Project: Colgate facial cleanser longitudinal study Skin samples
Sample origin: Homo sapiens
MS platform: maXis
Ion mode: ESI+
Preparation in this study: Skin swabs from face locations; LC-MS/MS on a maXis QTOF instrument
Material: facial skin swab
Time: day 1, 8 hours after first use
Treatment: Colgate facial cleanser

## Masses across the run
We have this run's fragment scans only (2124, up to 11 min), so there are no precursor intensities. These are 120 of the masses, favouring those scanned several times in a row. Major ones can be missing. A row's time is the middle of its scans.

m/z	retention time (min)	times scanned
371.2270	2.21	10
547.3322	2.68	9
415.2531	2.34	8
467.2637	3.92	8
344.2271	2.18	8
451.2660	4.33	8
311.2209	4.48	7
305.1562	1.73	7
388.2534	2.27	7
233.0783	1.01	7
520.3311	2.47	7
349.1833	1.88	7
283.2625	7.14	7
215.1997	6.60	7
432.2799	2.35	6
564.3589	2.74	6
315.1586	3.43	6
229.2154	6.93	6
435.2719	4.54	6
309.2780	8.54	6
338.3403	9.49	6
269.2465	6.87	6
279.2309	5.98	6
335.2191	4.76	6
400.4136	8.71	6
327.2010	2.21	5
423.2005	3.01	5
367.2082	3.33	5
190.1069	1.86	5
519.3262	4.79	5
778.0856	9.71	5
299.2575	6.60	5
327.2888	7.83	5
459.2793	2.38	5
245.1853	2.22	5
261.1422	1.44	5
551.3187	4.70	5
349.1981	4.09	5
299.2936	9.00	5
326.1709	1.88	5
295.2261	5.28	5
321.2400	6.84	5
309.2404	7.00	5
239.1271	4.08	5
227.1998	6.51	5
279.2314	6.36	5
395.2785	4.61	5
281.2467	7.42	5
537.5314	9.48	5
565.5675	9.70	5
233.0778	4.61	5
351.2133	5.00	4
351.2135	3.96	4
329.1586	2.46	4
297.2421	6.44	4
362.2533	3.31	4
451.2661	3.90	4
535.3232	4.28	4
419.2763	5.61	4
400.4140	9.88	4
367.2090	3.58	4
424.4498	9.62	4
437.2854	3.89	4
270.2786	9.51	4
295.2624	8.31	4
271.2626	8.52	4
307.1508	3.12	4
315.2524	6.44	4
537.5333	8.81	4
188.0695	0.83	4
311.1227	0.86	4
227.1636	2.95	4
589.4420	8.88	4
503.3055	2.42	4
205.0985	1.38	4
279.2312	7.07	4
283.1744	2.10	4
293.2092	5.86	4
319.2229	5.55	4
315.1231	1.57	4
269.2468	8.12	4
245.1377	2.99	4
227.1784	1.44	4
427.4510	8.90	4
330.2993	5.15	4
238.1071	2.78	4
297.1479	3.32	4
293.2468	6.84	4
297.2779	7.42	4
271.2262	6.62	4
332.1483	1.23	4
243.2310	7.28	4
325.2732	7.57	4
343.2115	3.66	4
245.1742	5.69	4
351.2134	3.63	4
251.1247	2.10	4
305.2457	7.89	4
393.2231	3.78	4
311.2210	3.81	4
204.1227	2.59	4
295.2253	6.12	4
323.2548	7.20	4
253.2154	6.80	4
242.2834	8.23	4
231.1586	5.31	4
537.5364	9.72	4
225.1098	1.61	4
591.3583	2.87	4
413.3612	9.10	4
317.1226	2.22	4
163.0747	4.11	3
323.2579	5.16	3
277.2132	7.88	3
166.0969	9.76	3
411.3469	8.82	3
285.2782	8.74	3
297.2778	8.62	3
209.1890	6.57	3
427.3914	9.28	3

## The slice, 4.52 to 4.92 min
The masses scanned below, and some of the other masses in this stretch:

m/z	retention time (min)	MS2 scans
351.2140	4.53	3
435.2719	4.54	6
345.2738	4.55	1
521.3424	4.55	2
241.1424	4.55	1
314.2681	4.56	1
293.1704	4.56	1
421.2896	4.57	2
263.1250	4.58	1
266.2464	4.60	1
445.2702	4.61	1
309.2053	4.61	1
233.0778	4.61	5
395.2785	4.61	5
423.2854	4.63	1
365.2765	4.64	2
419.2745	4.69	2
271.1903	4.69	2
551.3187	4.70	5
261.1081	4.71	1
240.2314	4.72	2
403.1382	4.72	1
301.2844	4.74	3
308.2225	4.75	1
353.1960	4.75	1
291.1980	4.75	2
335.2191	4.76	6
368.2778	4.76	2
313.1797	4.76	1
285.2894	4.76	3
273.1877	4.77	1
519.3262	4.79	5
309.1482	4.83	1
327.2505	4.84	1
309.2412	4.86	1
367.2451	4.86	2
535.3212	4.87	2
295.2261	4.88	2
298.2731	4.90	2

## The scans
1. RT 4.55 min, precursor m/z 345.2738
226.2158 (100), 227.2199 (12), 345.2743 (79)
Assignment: Tentatively CCCCCCCCCCCC(=O)NCCN(CCO)CC(=O)O or a related isomer (C18H36N2O4, [M+H]+). (p = 0.70). Likely class: Carboxylic acids and derivatives.
Assigned peaks:
226.2158 C14H28NO+
345.2743 precursor

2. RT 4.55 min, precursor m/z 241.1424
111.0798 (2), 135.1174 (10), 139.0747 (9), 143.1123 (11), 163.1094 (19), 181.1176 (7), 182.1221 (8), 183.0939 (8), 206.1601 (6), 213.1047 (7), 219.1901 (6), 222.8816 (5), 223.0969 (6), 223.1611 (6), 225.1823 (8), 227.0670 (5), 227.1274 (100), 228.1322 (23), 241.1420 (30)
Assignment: Tentative composition C13H21O4+. (p = 0.81).
Assigned peaks:
135.1174 C10H15+
139.0747 C8H11O2+
227.1274 C12H19O4+ (CH2 lost)
241.1420 precursor

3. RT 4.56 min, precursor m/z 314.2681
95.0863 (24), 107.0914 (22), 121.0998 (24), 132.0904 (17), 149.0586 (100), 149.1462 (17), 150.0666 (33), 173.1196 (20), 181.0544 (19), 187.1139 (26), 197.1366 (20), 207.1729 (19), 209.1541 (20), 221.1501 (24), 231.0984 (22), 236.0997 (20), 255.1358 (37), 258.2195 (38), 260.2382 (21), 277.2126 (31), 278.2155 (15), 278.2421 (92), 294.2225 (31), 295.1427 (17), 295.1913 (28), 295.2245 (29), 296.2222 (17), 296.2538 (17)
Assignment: The ion is C18H36NO3+. Much of the strong signal is not assigned to this ion.

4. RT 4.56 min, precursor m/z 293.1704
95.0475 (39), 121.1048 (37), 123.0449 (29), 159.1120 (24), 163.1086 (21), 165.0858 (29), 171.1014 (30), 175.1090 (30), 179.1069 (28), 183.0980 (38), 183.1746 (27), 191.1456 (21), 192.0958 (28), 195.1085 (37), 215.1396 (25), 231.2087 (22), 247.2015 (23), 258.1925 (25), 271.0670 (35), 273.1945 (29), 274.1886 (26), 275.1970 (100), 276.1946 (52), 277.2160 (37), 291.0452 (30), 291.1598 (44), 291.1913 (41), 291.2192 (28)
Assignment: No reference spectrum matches. No formula scored well.

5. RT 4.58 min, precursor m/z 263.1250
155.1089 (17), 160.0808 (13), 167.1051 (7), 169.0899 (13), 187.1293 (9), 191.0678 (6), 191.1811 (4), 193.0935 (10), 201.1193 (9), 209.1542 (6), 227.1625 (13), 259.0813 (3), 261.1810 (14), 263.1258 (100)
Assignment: Tentative composition C13H20NaO4+. A better scan would help confirm this.

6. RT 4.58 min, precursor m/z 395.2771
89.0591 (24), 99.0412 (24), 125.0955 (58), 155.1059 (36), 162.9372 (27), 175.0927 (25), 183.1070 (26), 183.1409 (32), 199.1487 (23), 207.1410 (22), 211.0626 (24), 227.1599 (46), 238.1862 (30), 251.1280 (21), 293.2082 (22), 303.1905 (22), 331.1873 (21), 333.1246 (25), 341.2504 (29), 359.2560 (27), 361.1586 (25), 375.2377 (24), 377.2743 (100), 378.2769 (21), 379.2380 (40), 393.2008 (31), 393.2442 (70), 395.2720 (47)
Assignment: Tentative composition C23H39O5+. A better scan would help confirm this. Much of the strong signal is not assigned to this ion.

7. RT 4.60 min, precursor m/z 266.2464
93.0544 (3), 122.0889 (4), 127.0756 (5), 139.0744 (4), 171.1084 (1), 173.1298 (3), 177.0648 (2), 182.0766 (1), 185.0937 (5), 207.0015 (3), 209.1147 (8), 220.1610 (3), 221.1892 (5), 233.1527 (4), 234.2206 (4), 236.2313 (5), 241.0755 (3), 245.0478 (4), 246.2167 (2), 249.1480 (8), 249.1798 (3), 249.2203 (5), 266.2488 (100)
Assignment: The ion is C17H32NO+. A better scan would help confirm this.

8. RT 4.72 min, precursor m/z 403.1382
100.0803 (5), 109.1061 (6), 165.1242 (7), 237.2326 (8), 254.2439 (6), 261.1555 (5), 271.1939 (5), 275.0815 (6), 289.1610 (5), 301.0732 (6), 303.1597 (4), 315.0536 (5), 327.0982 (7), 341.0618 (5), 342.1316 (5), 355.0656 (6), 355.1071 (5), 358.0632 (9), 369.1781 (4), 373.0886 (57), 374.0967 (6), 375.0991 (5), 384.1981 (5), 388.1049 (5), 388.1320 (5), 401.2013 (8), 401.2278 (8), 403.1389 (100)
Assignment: C21H23O8+; most likely C21H22O8 as [M+H]+. No structure assigned.

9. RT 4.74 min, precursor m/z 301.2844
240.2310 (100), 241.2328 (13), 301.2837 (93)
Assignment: [M+H]+ of C17H36N2O2; probably lauramidopropyl dimethylamine oxide, CCCCCCCCCCCC(=O)NCCC[N+](C)(C)[O-] or a near isomer. (p = 0.76).
Assigned peaks:
240.2310 C15H30NO+ (C2H7NO lost)
301.2837 precursor

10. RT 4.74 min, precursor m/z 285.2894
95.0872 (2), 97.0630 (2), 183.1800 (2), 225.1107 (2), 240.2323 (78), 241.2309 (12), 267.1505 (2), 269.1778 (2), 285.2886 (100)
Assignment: C17H37N2O+; most likely C17H36N2O as [M+H]+. No structure assigned. A better scan would help confirm this. (p = 0.90).
Assigned peaks:
240.2323 C15H30NO+ (C2H7N lost)
285.2886 precursor
Ranked candidates for C17H36N2O [M+H]+:
N-[3-(Dimethylamino)propyl]dodecanamide, CCCCCCCCCCCC(=O)NCCCN(C)C, p=0.09
N-[2-(dimethylamino)ethyl]tridecanamide, CCCCCCCCCCCCC(=O)NCCN(C)C, p=0.04
N-[3-(ethylamino)propyl]dodecanamide, CCCCCCCCCCCC(=O)NCCCNCC, p=0.03
not listed, p=0.84

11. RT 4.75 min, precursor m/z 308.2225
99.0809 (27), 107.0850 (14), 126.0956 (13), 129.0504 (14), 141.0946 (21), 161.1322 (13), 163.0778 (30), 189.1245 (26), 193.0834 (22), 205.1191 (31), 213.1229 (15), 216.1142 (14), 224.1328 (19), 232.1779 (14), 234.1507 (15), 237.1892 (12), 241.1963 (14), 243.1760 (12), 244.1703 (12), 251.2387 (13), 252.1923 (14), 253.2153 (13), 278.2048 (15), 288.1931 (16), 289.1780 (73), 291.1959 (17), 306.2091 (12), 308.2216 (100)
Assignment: Tentative composition C18H30NO3+. A better scan would help confirm this.

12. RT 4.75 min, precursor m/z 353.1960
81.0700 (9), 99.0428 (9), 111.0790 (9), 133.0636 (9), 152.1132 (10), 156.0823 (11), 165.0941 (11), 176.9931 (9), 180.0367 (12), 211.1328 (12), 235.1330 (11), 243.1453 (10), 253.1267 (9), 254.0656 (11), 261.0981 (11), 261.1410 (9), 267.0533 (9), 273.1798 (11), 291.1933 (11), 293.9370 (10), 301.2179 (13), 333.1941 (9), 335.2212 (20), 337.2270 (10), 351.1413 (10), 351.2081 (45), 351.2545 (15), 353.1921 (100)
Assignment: Tentative composition C19H29O6+. This spectrum alone may not be enough to confirm it.

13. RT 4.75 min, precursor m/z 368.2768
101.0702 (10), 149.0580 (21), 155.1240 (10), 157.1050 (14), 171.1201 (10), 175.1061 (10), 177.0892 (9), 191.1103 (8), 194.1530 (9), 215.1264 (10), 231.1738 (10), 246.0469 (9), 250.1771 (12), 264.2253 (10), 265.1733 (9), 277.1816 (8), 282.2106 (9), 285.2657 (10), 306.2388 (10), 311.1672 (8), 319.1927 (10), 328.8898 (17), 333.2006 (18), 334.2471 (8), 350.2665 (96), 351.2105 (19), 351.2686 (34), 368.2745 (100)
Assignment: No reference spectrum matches. No formula scored well. Mass differences fit H2O to 350.2665. Fragments with one fitting formula: 101.0702 C4H9N2O+.

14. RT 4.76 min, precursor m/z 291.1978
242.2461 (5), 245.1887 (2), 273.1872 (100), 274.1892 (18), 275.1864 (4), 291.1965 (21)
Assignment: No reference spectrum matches. Tentative formulas, best first: C15H31O3S+ 0.60. If right, neutral C15H30O3S, [M+H]+. Mass differences fit H2O to 273.1872.

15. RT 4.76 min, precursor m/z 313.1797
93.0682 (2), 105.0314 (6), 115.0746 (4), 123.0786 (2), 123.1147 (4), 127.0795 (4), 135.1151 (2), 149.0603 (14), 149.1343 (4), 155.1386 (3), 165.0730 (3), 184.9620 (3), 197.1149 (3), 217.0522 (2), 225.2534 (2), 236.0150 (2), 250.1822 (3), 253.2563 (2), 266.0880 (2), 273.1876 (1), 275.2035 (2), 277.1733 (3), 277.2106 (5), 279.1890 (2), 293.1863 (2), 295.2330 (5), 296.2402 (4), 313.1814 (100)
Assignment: C20H25O3+; most likely C20H24O3 as [M+H]+. No structure assigned.

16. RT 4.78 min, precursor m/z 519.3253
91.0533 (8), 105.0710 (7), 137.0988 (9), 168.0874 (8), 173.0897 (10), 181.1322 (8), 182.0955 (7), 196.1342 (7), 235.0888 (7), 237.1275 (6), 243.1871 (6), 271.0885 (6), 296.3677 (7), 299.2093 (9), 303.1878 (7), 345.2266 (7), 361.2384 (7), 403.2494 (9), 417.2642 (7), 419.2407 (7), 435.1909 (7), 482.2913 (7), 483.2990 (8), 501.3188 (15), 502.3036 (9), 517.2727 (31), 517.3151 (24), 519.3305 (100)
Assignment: Tentative composition C28H48NaO7+. A better scan would help confirm this.

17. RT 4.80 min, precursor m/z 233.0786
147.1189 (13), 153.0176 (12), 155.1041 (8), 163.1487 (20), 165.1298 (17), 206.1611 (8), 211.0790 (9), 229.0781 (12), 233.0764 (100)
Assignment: Tentative composition C11H14NaO4+. A better scan would help confirm this.

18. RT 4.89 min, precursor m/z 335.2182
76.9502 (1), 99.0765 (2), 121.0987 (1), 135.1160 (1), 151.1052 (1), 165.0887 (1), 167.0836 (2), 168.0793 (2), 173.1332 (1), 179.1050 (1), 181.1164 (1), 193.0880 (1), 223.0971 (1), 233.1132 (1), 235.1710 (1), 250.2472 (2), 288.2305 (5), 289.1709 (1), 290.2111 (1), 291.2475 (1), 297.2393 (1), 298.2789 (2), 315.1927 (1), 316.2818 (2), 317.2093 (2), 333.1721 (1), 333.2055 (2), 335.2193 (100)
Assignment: Tentative composition C18H32NaO4+.

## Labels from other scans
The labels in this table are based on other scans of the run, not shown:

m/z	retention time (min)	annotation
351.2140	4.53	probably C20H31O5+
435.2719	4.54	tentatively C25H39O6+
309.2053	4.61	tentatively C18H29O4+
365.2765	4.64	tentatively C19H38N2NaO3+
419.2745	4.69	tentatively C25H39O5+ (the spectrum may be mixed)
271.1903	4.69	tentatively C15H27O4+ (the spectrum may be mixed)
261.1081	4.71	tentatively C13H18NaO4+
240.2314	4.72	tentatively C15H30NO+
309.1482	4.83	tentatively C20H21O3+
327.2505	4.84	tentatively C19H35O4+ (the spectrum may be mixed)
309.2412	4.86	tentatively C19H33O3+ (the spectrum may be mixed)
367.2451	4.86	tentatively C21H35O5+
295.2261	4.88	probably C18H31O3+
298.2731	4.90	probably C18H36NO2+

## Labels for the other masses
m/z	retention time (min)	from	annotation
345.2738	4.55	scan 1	tentatively CCCCCCCCCCCC(=O)NCCN(CCO)CC(=O)O or an isomer, C18H36N2O4 [M+H]+, usually a lab contaminant
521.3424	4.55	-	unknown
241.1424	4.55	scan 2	tentatively C13H21O4+
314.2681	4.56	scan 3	probably C18H36NO3+ (the spectrum may be mixed)
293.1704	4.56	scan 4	unknown
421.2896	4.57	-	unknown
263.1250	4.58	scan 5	tentatively C13H20NaO4+
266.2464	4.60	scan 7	probably C17H32NO+
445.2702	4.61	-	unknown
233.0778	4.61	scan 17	tentatively C11H14NaO4+
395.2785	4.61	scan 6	tentatively C23H39O5+ (the spectrum may be mixed)
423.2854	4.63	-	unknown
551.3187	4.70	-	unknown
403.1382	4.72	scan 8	probably C21H22O8 [M+H]+
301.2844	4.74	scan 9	likely lauramidopropyl dimethylamine oxide or an isomer, C17H36N2O2 [M+H]+, usually a lab contaminant
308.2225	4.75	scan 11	tentatively C18H30NO3+
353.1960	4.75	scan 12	tentatively C19H29O6+
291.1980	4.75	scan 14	unknown
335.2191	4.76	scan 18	tentatively C18H32NaO4+
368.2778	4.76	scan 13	unknown
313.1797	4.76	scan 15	probably C20H24O3 [M+H]+
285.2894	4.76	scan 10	probably C17H36N2O [M+H]+
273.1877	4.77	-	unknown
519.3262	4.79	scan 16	tentatively C28H48NaO7+
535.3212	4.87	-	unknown